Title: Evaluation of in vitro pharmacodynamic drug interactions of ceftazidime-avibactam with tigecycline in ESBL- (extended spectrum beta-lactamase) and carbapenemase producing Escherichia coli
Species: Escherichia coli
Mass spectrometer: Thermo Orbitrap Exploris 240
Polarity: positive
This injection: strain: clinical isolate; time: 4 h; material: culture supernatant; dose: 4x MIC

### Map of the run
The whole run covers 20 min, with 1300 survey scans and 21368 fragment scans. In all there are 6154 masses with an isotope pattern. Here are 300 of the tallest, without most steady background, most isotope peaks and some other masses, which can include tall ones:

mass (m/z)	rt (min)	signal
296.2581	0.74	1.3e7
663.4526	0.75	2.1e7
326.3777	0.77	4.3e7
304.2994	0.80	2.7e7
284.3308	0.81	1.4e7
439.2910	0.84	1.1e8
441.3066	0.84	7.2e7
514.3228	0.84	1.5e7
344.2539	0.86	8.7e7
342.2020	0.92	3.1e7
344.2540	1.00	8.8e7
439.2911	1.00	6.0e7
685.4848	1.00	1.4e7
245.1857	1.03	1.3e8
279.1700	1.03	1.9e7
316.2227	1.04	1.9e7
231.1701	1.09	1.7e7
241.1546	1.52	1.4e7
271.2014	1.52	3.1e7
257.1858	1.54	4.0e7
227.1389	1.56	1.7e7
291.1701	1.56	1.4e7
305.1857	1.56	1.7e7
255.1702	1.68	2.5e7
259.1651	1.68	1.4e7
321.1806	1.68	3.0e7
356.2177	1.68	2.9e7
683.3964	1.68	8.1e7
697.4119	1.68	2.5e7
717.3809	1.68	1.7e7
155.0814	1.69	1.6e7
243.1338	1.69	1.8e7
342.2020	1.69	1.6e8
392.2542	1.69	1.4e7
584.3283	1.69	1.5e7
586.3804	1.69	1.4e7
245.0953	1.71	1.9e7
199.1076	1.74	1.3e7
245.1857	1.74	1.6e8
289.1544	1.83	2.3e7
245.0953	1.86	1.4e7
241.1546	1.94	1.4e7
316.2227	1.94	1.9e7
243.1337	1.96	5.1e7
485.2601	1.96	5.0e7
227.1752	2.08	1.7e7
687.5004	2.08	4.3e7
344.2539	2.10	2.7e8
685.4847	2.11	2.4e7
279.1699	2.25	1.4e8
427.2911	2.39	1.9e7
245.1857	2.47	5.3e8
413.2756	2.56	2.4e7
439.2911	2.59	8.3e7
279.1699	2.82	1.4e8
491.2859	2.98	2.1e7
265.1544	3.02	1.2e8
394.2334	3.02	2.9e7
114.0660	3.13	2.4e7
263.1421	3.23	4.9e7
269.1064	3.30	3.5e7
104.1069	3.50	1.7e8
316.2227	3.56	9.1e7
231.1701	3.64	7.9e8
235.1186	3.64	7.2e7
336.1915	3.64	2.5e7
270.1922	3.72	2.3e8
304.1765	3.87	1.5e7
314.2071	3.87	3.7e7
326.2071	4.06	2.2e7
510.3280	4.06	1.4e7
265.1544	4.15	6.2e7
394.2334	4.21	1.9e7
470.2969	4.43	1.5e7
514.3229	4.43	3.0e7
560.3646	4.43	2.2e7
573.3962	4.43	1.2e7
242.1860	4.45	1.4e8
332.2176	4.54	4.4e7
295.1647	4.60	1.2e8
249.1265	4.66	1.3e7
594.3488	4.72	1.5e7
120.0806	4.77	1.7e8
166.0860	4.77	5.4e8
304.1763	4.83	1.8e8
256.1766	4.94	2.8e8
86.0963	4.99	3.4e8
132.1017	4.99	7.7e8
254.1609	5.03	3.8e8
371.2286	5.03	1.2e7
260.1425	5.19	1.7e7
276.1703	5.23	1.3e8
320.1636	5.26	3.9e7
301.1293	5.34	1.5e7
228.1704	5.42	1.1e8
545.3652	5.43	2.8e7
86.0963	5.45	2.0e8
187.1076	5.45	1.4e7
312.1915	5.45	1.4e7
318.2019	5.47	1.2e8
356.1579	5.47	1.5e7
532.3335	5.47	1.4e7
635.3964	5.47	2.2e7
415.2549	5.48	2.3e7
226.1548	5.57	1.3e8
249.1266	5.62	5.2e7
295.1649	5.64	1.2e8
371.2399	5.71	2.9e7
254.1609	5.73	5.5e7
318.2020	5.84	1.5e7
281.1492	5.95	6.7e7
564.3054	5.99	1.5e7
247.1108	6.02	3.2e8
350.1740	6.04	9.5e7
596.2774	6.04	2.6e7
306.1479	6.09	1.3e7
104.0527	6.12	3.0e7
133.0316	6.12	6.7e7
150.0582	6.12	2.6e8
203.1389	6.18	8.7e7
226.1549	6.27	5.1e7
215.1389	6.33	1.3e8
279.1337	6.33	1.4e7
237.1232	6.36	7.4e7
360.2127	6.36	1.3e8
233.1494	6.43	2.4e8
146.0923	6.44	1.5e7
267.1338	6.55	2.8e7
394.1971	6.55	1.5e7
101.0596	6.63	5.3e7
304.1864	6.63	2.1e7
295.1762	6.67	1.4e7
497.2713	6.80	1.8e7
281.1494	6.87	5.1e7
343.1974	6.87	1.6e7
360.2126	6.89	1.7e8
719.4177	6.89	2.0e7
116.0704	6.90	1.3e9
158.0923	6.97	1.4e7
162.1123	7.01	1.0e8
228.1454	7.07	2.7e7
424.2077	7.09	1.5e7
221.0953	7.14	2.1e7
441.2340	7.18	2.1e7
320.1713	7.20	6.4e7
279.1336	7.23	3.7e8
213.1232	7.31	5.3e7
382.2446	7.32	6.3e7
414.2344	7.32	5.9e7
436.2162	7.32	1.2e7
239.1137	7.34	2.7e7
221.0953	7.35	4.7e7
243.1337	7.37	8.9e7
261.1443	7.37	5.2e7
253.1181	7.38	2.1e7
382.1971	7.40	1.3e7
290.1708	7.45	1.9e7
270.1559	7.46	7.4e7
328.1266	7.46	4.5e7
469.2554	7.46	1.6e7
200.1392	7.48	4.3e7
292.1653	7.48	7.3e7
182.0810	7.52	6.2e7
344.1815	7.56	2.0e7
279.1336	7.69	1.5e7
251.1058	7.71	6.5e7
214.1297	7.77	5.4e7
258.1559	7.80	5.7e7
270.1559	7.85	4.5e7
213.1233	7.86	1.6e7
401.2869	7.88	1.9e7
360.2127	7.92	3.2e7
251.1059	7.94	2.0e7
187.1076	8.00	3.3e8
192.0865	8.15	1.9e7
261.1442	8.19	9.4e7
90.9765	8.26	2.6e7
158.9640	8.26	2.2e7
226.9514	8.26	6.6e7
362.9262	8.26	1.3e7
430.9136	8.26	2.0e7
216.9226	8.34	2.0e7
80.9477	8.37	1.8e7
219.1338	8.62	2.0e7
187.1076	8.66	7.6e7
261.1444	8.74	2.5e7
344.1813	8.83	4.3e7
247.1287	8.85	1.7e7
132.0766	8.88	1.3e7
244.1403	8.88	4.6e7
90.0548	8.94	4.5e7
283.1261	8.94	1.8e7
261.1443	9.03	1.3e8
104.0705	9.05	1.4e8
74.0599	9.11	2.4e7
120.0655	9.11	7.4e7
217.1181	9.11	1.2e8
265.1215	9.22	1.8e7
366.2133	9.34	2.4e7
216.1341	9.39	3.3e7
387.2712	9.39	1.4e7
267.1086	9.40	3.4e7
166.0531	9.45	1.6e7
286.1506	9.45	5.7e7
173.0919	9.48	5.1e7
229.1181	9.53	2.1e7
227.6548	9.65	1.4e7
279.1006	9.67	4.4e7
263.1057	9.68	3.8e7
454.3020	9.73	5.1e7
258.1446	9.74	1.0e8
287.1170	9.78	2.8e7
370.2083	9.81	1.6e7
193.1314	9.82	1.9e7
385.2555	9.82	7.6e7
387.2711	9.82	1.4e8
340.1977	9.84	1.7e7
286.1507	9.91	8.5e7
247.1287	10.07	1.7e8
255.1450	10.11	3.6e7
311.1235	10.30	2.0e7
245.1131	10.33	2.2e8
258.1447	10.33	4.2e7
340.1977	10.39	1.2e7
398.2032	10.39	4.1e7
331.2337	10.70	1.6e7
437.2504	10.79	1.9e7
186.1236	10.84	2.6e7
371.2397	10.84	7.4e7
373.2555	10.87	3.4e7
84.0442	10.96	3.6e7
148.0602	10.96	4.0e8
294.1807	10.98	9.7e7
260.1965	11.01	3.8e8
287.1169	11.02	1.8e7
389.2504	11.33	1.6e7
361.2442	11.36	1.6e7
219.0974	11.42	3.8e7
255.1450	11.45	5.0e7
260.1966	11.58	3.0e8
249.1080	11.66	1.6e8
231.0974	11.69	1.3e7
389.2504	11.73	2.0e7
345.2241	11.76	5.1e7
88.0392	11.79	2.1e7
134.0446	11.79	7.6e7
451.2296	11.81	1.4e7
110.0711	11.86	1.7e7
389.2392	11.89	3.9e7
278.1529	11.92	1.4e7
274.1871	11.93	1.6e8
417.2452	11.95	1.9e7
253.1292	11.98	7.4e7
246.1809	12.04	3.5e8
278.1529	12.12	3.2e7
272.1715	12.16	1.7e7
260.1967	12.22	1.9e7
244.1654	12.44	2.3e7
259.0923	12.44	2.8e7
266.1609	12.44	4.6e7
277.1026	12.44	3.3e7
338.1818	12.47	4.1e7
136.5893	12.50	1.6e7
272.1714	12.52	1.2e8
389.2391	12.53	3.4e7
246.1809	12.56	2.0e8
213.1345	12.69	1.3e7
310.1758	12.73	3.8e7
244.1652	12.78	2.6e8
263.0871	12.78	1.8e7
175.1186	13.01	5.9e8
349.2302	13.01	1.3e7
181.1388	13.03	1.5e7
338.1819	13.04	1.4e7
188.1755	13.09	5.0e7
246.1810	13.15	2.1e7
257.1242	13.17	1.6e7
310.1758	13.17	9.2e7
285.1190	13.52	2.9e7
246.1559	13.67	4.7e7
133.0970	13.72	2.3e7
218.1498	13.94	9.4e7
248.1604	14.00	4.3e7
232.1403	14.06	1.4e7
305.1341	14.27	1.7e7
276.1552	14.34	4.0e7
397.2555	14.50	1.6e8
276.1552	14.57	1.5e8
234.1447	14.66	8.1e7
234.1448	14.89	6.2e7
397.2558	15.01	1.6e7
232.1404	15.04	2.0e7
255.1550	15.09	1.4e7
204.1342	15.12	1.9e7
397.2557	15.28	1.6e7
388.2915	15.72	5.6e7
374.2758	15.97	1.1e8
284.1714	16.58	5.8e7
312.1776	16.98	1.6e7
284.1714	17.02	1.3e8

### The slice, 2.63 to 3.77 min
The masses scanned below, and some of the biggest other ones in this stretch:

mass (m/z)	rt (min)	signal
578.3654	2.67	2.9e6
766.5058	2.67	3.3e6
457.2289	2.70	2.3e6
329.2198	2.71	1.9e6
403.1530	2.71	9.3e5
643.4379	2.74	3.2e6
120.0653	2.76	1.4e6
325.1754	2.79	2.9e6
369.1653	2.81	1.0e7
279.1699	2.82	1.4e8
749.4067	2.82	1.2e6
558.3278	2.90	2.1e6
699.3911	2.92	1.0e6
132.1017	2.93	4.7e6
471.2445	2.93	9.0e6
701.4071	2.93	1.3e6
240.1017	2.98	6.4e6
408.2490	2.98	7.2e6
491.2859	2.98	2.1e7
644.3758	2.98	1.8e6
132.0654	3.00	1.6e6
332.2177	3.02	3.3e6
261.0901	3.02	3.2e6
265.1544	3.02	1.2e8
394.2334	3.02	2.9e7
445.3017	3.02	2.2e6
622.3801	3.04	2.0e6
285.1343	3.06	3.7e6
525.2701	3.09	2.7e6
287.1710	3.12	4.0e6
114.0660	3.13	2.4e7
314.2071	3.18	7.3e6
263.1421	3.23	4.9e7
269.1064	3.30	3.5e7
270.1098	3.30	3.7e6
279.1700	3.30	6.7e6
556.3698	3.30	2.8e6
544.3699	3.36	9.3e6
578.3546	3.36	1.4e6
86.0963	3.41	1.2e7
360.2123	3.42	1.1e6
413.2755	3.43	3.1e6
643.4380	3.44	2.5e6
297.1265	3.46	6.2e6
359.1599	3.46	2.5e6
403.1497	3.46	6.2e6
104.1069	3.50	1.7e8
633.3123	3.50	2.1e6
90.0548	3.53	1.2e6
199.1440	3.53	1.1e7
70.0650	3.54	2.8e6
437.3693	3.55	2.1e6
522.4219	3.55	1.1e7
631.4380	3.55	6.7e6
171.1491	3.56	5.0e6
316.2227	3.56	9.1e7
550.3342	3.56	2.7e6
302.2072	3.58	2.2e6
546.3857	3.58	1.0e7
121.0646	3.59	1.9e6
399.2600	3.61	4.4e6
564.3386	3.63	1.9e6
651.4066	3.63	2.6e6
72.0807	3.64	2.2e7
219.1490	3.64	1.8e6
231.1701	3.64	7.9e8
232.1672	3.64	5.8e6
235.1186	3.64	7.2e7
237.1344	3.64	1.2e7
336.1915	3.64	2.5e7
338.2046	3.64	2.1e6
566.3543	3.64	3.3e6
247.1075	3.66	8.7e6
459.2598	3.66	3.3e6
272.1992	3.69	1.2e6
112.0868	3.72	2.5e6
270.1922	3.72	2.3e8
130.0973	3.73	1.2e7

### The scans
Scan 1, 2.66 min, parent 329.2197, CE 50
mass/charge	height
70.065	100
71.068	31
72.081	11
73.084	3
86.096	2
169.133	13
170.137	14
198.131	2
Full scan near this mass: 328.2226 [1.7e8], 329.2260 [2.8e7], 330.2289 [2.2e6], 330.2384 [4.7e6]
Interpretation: By mass alone: 169.133 C9H17N2O+, 72.081 C4H10N+, 70.065 C4H8N+. Possible markers: 70.065 (proline immonium). Formula: undetermined. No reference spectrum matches. The spectrum may be mixed.

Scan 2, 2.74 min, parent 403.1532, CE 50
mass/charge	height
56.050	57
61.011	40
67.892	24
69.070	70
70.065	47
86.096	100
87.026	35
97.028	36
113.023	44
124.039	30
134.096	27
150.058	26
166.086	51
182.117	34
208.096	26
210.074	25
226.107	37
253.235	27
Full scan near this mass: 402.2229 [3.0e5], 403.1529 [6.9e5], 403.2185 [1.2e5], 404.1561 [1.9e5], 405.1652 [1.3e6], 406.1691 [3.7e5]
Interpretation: Tentative formulas, best first: C17H27N2O7S+, score 0.56. Under C17H27N2O7S+: assigned product ions: 226.107 C11H16NO4+, 208.096 C11H14NO3+, 182.117 C10H16NO2+, 166.086 C9H12NO2+, 150.058 C5H12NO2S+, 134.096 C9H12N+, 124.039 C6H6NO2+, 113.023 C5H5O3+, 97.028 C5H5O2+, 87.026 C4H7S+, 86.096 C5H12N+, 70.065 C4H8N+, 69.070 C5H9+, 61.011 C2H5S+, 56.050 C3H6N+. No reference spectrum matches.

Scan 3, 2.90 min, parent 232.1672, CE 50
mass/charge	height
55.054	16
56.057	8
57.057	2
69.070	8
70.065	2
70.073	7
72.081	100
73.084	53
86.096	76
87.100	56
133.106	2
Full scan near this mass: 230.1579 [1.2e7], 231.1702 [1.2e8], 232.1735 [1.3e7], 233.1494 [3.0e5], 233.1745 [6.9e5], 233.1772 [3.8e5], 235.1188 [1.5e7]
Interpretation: By mass alone: 86.096 C5H12N+, 72.081 C4H10N+, 69.070 C5H9+, 55.054 C4H7+. Possible markers: 86.096 (leucine or isoleucine immonium). Formula: undetermined. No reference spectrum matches. The spectrum may be mixed.

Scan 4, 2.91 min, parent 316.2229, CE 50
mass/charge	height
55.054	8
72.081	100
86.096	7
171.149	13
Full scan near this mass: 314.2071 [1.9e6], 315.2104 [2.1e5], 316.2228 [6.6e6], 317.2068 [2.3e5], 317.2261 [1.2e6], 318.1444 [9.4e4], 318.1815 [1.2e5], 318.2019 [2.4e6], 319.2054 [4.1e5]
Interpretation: Likely CC(C)C(N)C(=O)NC(C(=O)NC(C(=O)O)C(C)C)C(C)C or a close isomer (C15H29N3O4, [M+H]+).
Annotated peaks: m/z 55.054 C4H7+; m/z 72.081 C4H10N+; m/z 86.096 C5H12N+; m/z 171.149 C9H19N2O+

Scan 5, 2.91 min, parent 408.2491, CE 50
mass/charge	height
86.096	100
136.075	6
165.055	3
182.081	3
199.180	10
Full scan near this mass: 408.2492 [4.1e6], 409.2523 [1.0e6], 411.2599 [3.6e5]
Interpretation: C21H34N3O5+; most likely C21H33N3O5 as [M+H]+. No structure assigned. Class: Polypeptides.
Chance of each structure for C21H33N3O5 [M+H]+: Leu-Leu-Tyr, CC(C)CC(N)C(=O)NC(CC(C)C)C(=O)NC(Cc1ccc(O)cc1)C(=O)O (0.16); Ile-Leu-Tyr, CCC(C)C(N)C(=O)NC(CC(C)C)C(=O)NC(Cc1ccc(O)cc1)C(=O)O (0.09); Leu-Ile-Tyr, CCC(C)C(NC(=O)C(N)CC(C)C)C(=O)NC(Cc1ccc(O)cc1)C(=O)O (0.06); Ile-Ile-Tyr, CCC(C)C(N)C(=O)NC(C(=O)NC(Cc1ccc(O)cc1)C(=O)O)C(C)CC (0.04); none of these (0.65)
Annotated peaks: m/z 86.096 C5H12N+; m/z 136.075 C8H10NO+; m/z 199.180 C11H23N2O+

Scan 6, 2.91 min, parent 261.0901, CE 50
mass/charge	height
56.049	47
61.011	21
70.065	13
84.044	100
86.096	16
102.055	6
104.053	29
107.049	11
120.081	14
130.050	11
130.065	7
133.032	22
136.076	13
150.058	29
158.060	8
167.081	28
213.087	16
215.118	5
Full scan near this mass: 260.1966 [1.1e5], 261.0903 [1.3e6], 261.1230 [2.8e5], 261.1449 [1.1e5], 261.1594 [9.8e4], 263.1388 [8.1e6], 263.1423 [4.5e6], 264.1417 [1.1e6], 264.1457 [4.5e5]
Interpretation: [M+H]+ of C10H16N2O4S; a weak lead is PyroGlu-Met, CSCCC(NC(=O)C1CCC(=O)N1)C(=O)O or something close to it.
Chance of each structure for C10H16N2O4S [M+H]+: PyroGlu-Met, CSCCC(NC(=O)C1CCC(=O)N1)C(=O)O (0.24); none of these (0.76)
Annotated peaks: m/z 56.049 C3H6N+; m/z 61.011 C2H5S+; m/z 70.065 C4H8N+; m/z 84.044 C4H6NO+; m/z 86.096 C5H12N+; m/z 102.055 C4H8NO2+; m/z 104.053 C4H10NS+; m/z 107.049 C7H7O+; m/z 120.081 C8H10N+; m/z 130.050 C5H8NO3+; m/z 130.065 C9H8N+; m/z 133.032 C5H9O2S+; m/z 136.076 C8H10NO+; m/z 150.058 C5H12NO2S+; m/z 158.060 C10H8NO+; m/z 167.081 C8H11N2O2+ loss of C2H6O2S; m/z 213.087 C9H13N2O4+ loss of CH4S

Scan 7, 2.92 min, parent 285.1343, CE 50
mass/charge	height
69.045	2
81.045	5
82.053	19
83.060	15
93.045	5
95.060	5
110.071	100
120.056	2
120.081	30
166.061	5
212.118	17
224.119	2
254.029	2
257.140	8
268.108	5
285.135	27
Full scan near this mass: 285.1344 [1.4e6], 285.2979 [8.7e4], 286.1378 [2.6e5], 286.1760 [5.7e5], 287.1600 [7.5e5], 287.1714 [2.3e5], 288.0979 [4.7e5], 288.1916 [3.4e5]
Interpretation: Likely CYCLO(-HIS-PHE), O=C1NC(Cc2cnc[nH]2)C(=O)NC1Cc1ccccc1 or a close isomer (C15H16N4O2, [M+H]+). Class: Carboxylic acids and derivatives.
Annotated peaks: m/z 81.045 C4H5N2+; m/z 83.060 C4H7N2+; m/z 93.045 C5H5N2+; m/z 95.060 C5H7N2+; m/z 110.071 C5H8N3+; m/z 120.081 C8H10N+; m/z 166.061 C7H8N3O2+; m/z 212.118 C13H14N3+ loss of C2H3NO2; m/z 257.140 C14H17N4O+ loss of CO; m/z 268.108 C15H14N3O2+ loss of NH3; m/z 285.135 C15H17N4O2+ precursor

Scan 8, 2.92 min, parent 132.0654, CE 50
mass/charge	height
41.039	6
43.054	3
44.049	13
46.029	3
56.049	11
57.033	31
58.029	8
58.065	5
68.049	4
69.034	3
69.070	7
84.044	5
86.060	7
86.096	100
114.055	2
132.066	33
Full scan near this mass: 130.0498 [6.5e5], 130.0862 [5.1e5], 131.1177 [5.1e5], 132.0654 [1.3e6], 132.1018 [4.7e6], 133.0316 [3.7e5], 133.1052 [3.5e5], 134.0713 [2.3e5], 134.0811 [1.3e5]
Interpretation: Composition C5H10NO3+; not identified further. Some main peaks are unassigned, so the spectrum may be mixed. The spectrum may be mixed.

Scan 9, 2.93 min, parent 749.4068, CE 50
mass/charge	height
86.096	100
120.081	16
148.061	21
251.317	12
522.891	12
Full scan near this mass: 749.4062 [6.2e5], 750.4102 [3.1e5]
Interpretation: C36H57N6O11+; most likely C36H56N6O11 as [M+H]+. No structure assigned. This scan alone may not settle the call.
Annotated peaks: m/z 86.096 C5H12N+; m/z 120.081 C8H10N+

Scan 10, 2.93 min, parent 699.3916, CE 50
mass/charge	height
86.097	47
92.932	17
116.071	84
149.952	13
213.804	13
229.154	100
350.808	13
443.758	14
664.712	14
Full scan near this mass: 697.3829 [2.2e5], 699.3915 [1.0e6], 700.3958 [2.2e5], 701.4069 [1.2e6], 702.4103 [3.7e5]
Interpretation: By mass alone: 116.071 C5H10NO2+, 86.097 C5H12N+. Possible markers: 86.097 (leucine or isoleucine immonium). Formula: undetermined. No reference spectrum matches.

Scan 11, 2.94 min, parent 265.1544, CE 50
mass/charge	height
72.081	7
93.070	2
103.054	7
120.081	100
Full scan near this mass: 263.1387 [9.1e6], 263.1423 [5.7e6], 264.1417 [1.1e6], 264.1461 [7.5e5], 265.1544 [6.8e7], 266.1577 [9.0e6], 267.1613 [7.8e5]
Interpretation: Likely Phenylalanylvaline, CC(C)C(NC(=O)C(N)Cc1ccccc1)C(=O)O or a close isomer (C14H20N2O3, [M+H]+).
Annotated peaks: m/z 72.081 C4H10N+; m/z 103.054 C8H7+; m/z 120.081 C8H10N+

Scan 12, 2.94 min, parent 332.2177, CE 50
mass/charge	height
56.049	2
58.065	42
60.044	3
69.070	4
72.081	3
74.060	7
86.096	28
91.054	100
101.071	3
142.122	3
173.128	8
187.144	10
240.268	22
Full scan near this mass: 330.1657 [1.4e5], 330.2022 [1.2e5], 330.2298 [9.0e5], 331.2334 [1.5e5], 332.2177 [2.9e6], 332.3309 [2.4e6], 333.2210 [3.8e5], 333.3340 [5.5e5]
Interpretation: C15H30N3O5+; most likely C15H29N3O5 as [M+H]+. No structure assigned. This scan alone may not settle the call.
Chance of each structure for C15H29N3O5 [M+H]+: Ile-Thr-Val, CCC(C)C(N)C(=O)NC(C(=O)NC(C(=O)O)C(C)C)C(C)O (0.45); Leu-Thr-Val, CC(C)CC(N)C(=O)NC(C(=O)NC(C(=O)O)C(C)C)C(C)O (0.07); none of these (0.48)
Annotated peaks: m/z 58.065 C3H8N+; m/z 74.060 C3H8NO+; m/z 86.096 C5H12N+; m/z 91.054 C7H7+; m/z 173.128 C8H17N2O2+; m/z 187.144 C9H19N2O2+

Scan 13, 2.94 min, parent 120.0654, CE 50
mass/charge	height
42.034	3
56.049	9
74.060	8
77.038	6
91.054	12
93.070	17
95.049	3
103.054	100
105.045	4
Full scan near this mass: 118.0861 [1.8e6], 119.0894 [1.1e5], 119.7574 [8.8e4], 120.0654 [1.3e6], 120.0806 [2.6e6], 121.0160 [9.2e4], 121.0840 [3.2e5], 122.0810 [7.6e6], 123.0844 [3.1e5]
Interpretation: Composition C4H10NO3+; not identified further. The spectrum may be mixed.

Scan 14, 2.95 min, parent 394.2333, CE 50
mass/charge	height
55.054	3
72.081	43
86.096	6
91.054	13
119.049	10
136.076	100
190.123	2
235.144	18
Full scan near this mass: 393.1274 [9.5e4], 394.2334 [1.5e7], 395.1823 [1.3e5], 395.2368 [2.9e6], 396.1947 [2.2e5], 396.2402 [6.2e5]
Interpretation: [M+H]+ of C20H31N3O5; a weak lead is Tyr-Val-Leu, CC(C)CC(NC(=O)C(NC(=O)C(N)Cc1ccc(O)cc1)C(C)C)C(=O)O or something close to it.
Chance of each structure for C20H31N3O5 [M+H]+: Tyr-Val-Leu, CC(C)CC(NC(=O)C(NC(=O)C(N)Cc1ccc(O)cc1)C(C)C)C(=O)O (0.25); Tyr-Val-Ile, CCC(C)C(NC(=O)C(NC(=O)C(N)Cc1ccc(O)cc1)C(C)C)C(=O)O (0.07); none of these (0.68)
Annotated peaks: m/z 72.081 C4H10N+; m/z 86.096 C5H12N+; m/z 91.054 C7H7+; m/z 119.049 C8H7O+; m/z 136.076 C8H10NO+; m/z 235.144 C13H19N2O2+

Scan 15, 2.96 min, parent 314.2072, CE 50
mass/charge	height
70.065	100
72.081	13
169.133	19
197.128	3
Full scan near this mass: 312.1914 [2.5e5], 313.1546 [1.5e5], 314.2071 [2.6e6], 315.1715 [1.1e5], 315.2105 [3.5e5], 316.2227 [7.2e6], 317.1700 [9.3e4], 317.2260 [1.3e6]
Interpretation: [M+H]+ of C15H27N3O4; a weak lead is Pro-Val-Val, CC(C)C(NC(=O)C(NC(=O)C1CCCN1)C(C)C)C(=O)O or something close to it.
Annotated peaks: m/z 70.065 C4H8N+; m/z 72.081 C4H10N+; m/z 169.133 C9H17N2O+

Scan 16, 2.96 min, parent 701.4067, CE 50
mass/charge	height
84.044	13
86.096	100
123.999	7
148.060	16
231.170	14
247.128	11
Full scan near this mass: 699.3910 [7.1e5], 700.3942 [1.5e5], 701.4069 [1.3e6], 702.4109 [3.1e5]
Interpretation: Ion formula probably C32H57N6O11+.
Annotated peaks: m/z 84.044 C4H6NO+; m/z 86.096 C5H12N+; m/z 148.060 C5H10NO4+; m/z 231.170 C11H23N2O3+; m/z 247.128 C10H19N2O5+

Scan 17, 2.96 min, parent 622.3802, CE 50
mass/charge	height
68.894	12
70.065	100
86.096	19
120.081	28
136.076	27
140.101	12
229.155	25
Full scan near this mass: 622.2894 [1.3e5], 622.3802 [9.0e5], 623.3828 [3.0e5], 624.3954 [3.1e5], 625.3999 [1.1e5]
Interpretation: By mass alone: 136.076 C8H10NO+, 120.081 C8H10N+, 86.096 C5H12N+, 70.065 C4H8N+. Possible markers: 136.076 (tyrosine immonium), 120.081 (phenylalanine immonium), 86.096 (leucine or isoleucine immonium). Formula: undetermined. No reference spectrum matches.

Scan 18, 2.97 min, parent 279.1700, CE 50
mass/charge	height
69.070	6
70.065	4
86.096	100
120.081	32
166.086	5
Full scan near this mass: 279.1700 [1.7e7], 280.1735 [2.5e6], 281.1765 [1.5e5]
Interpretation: [M+H]+ of C15H22N2O3; a weak lead is H-Leu-Phe-OH, CC(C)CC(N)C(=O)NC(Cc1ccccc1)C(=O)O or something close to it.
Annotated peaks: m/z 69.070 C5H9+; m/z 86.096 C5H12N+; m/z 120.081 C8H10N+; m/z 166.086 C9H12NO2+

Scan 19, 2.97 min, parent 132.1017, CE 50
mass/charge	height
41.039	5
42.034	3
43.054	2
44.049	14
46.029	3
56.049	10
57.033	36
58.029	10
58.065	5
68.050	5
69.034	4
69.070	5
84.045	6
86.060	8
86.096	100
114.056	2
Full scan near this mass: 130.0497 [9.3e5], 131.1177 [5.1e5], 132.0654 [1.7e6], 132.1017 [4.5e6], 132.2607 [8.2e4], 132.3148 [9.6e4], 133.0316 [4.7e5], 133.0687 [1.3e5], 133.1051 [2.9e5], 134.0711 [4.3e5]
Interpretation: Likely Leucine, CC(C)CC(N)C(=O)O or a close isomer (C6H13NO2, [M+H]+).
Annotated peaks: m/z 41.039 C3H5+ loss of C3H9NO2; m/z 44.049 C2H6N+ loss of C4H8O2; m/z 56.049 C3H6N+ loss of C3H8O2; m/z 57.033 C3H5O+ loss of C3H9NO; m/z 58.029 C2H4NO+ loss of C4H10O; m/z 58.065 C3H8N+ loss of C3H6O2; m/z 68.050 C4H6N+; m/z 69.070 C5H9+ loss of CH5NO2; m/z 84.045 C4H6NO+; m/z 86.060 C4H8NO+ loss of C2H6O; m/z 86.096 C5H12N+ loss of CH2O2

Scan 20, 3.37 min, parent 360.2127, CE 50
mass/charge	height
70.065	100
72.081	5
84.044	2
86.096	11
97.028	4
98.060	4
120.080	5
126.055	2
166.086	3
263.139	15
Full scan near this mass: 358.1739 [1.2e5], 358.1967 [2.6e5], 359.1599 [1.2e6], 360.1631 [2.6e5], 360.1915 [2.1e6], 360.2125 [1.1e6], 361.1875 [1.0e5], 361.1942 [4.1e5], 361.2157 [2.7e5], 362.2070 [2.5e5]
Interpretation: C16H30N3O6+; most likely C16H29N3O6 as [M+H]+. No structure assigned. The spectrum may be mixed.
Annotated peaks: m/z 70.065 C4H8N+; m/z 72.081 C4H10N+; m/z 86.096 C5H12N+; m/z 120.080 C8H10N+; m/z 263.139 C14H19N2O3+

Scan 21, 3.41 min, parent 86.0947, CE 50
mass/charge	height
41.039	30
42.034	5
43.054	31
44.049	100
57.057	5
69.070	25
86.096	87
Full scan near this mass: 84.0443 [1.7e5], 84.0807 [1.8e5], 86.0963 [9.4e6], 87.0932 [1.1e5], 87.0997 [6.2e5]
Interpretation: C5H12N+; most likely C5H11N as [M+H]+. No structure assigned.
Chance of each structure for C5H11N [M+H]+: Piperidine, C1CCNCC1 (0.11); none of these (0.89)
Annotated peaks: m/z 41.039 C3H5+ loss of C2H7N; m/z 42.034 C2H4N+ loss of C3H8; m/z 43.054 C3H7+ loss of C2H5N; m/z 44.049 C2H6N+ loss of C3H6; m/z 69.070 C5H9+ loss of NH3; m/z 86.096 C5H12N+ precursor

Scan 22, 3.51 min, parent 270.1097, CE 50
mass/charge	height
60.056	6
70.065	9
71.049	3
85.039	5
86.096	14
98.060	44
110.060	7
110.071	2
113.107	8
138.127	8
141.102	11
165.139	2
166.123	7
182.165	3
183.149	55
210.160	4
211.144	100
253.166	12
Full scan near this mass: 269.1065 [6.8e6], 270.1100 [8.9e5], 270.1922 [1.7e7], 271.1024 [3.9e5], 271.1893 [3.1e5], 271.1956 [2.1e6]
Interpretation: Composition C11H17N4O2S+; not identified further. The selected precursor is its M+1 isotope peak. The spectrum may be mixed.

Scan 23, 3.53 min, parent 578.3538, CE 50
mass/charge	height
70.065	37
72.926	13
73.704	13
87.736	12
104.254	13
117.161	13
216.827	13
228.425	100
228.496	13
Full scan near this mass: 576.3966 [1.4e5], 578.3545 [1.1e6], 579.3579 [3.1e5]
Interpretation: Ion formula probably C27H49N5NaO7+. Another ion of the same compound would help confirm this. Some main peaks are unassigned, so the spectrum may be mixed.

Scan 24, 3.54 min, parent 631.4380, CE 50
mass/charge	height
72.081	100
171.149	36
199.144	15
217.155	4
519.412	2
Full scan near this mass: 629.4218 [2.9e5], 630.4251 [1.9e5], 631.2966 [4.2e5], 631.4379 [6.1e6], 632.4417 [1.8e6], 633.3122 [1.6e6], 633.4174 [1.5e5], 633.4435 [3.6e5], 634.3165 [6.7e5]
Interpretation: This mass peaks at the same time as that of scan 4, and together they fit one molecule, C15H29N3O4, as [M+H]+ there and [2M+H]+ here. So this ion is probably C30H59N6O8+.
Annotated peaks: m/z 72.081 C4H10N+; m/z 171.149 C9H19N2O+; m/z 199.144 C10H19N2O2+

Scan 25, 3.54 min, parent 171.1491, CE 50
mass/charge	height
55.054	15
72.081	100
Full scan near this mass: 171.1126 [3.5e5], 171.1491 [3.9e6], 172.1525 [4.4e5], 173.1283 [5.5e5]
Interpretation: This mass peaks at the same time as that of scan 4, whose fragments include this mass, so it may be a piece formed before the scan. Without that clue: C9H19N2O+; most likely C9H18N2O as [M+H]+. No structure assigned.
Chance of each structure for C9H18N2O [M+H]+: CC(C)C(N)C(=O)N1CCCC1 (0.37); none of these (0.63)
Annotated peaks: m/z 55.054 C4H7+; m/z 72.081 C4H10N+ loss of C5H9NO

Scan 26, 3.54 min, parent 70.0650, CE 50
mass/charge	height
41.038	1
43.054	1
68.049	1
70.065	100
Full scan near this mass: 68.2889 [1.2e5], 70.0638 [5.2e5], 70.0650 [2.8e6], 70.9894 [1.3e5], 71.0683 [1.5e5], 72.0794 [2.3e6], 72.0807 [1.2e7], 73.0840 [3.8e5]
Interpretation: Composition C4H8N+; not identified further. Possibly formed in the source.
Annotated peaks: m/z 41.038 C3H5+ loss of CH3N; m/z 43.054 C3H7+ loss of HCN; m/z 70.065 C4H8N+ precursor

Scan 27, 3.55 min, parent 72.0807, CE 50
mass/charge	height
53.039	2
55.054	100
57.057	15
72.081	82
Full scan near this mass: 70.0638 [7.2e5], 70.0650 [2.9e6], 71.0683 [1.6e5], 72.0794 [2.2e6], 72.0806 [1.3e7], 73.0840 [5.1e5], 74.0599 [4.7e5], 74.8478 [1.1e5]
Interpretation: This mass peaks at the same time as that of scan 4, whose fragments include this mass, so it may be a piece formed before the scan. From this scan alone: Composition C4H10N+; not identified further. Possibly formed in the source.
Annotated peaks: m/z 55.054 C4H7+ loss of NH3; m/z 72.081 C4H10N+ precursor

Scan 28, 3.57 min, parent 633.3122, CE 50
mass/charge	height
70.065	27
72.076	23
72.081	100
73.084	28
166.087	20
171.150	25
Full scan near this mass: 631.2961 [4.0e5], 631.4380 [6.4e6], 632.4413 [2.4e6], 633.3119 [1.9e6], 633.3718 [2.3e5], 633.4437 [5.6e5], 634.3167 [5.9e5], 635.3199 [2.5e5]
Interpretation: By mass alone: 72.081 C4H10N+, 70.065 C4H8N+. Possible markers: 70.065 (proline immonium). Formula: undetermined. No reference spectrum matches.

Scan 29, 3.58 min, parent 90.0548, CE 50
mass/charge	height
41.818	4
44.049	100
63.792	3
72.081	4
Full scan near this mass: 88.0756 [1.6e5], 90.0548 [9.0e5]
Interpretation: Composition C3H8NO2+; not identified further. Possibly formed in the source.
Annotated peaks: m/z 44.049 C2H6N+ loss of CH2O2

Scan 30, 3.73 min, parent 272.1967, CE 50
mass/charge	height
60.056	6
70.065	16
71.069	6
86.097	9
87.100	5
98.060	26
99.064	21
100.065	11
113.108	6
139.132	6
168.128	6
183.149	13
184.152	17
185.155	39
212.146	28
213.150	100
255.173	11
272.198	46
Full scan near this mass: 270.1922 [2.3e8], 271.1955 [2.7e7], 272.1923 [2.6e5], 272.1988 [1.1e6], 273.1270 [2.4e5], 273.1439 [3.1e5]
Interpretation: Composition C13H26N3O3+; not identified further. Another ion of the same compound would help confirm this.

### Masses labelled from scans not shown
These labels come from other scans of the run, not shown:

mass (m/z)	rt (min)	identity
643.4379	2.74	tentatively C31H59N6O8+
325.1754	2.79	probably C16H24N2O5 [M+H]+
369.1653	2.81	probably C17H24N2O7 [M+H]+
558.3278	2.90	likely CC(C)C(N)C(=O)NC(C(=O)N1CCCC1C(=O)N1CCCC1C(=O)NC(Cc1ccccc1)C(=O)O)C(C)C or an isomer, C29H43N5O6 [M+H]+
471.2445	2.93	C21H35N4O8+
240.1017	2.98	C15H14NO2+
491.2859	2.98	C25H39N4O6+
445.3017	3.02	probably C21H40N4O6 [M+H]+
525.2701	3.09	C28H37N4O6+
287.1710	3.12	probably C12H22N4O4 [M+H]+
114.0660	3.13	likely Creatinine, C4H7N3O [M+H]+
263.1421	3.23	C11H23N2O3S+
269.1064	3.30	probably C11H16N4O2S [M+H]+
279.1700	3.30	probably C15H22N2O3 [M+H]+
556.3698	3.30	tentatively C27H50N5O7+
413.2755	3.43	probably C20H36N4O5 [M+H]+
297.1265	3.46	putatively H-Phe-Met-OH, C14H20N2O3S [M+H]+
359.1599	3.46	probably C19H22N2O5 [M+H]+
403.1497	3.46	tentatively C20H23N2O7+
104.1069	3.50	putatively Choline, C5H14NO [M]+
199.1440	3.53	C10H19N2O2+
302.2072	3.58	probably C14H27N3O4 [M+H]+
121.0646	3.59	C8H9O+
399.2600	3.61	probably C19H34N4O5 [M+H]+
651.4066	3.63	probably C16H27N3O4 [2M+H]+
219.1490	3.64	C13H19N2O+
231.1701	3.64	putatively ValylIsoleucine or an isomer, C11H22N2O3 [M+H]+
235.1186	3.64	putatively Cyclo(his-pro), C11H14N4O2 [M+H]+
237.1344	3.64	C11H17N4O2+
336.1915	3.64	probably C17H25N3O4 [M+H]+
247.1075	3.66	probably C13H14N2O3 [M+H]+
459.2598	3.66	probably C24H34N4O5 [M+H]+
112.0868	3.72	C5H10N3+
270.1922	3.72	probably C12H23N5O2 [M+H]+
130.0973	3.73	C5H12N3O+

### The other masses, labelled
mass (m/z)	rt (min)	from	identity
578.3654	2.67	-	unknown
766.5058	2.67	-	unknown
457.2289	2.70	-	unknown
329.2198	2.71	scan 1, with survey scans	probably an isotope peak of 328.2226
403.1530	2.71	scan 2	unknown
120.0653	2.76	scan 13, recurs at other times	probably C4H10NO3+ (the spectrum may be mixed) (perhaps background, or a peak's tail)
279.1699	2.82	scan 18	tentatively H-Leu-Phe-OH or an isomer, C15H22N2O3 [M+H]+
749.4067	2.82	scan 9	probably C36H56N6O11 [M+H]+
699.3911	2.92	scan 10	unknown
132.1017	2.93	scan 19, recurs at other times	likely Leucine or an isomer, C6H13NO2 [M+H]+ (perhaps background, or a peak's tail)
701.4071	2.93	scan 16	tentatively C32H57N6O11+
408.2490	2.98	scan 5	probably C21H33N3O5 [M+H]+
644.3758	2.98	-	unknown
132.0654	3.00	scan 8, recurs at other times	probably C5H10NO3+ (the spectrum may be mixed) (perhaps background, or a peak's tail)
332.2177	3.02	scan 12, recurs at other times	probably C15H29N3O5 [M+H]+ (perhaps background, or a peak's tail)
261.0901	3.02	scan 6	tentatively PyroGlu-Met or an isomer, C10H16N2O4S [M+H]+
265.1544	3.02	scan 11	likely Phenylalanylvaline or an isomer, C14H20N2O3 [M+H]+
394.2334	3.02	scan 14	tentatively Tyr-Val-Leu or an isomer, C20H31N3O5 [M+H]+
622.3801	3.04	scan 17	unknown
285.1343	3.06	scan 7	likely CYCLO(-HIS-PHE) or an isomer, C15H16N4O2 [M+H]+
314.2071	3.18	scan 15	tentatively Pro-Val-Val or an isomer, C15H27N3O4 [M+H]+
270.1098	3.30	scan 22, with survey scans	probably an isotope peak of 269.1064
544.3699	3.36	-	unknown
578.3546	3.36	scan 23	tentatively C27H49N5NaO7+ (the spectrum may be mixed)
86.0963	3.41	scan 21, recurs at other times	probably C5H11N [M+H]+ (perhaps background, or a peak's tail)
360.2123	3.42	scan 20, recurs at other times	probably C16H29N3O6 [M+H]+ (the spectrum may be mixed) (perhaps background, or a peak's tail)
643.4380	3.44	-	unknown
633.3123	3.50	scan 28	unknown
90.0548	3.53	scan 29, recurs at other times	C3H8NO2+ (perhaps background, or a peak's tail)
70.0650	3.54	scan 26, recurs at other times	C4H8N+ (perhaps background, or a peak's tail)
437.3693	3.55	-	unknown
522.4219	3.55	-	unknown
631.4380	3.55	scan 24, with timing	probably [2M+H]+ of the molecule that gives 316.2227 (likely CC(C)C(N)C(=O)NC(C(=O)NC(C(=O)O)C(C)C)C(C)C or an isomer)
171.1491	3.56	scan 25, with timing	C9H19N2O+, probably an in-source fragment of the molecule that gives 316.2227 (likely CC(C)C(N)C(=O)NC(C(=O)NC(C(=O)O)C(C)C)C(C)C or an isomer)
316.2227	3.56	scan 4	likely CC(C)C(N)C(=O)NC(C(=O)NC(C(=O)O)C(C)C)C(C)C or an isomer, C15H29N3O4 [M+H]+
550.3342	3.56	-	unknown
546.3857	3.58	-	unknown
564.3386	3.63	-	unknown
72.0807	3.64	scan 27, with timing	C4H10N+, probably an in-source fragment of the molecule that gives 316.2227 (likely CC(C)C(N)C(=O)NC(C(=O)NC(C(=O)O)C(C)C)C(C)C or an isomer)
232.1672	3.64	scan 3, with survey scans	probably an isotope peak of 231.1701
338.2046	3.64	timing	probably [M+Na]+ of the molecule that gives 316.2227 (likely CC(C)C(N)C(=O)NC(C(=O)NC(C(=O)O)C(C)C)C(C)C or an isomer)
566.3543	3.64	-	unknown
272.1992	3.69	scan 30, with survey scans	probably an isotope peak of 270.1922, and not the ion that its scan alone suggests

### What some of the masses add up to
- At 3.56 min, 5 masses probably come from one molecule, likely CC(C)C(N)C(=O)NC(C(=O)NC(C(=O)O)C(C)C)C(C)C or an isomer (C15H29N3O4): 316.2227 [M+H]+, 338.2046 [M+Na]+, 631.4380 [2M+H]+, 72.0807 fragment and 171.1491 fragment.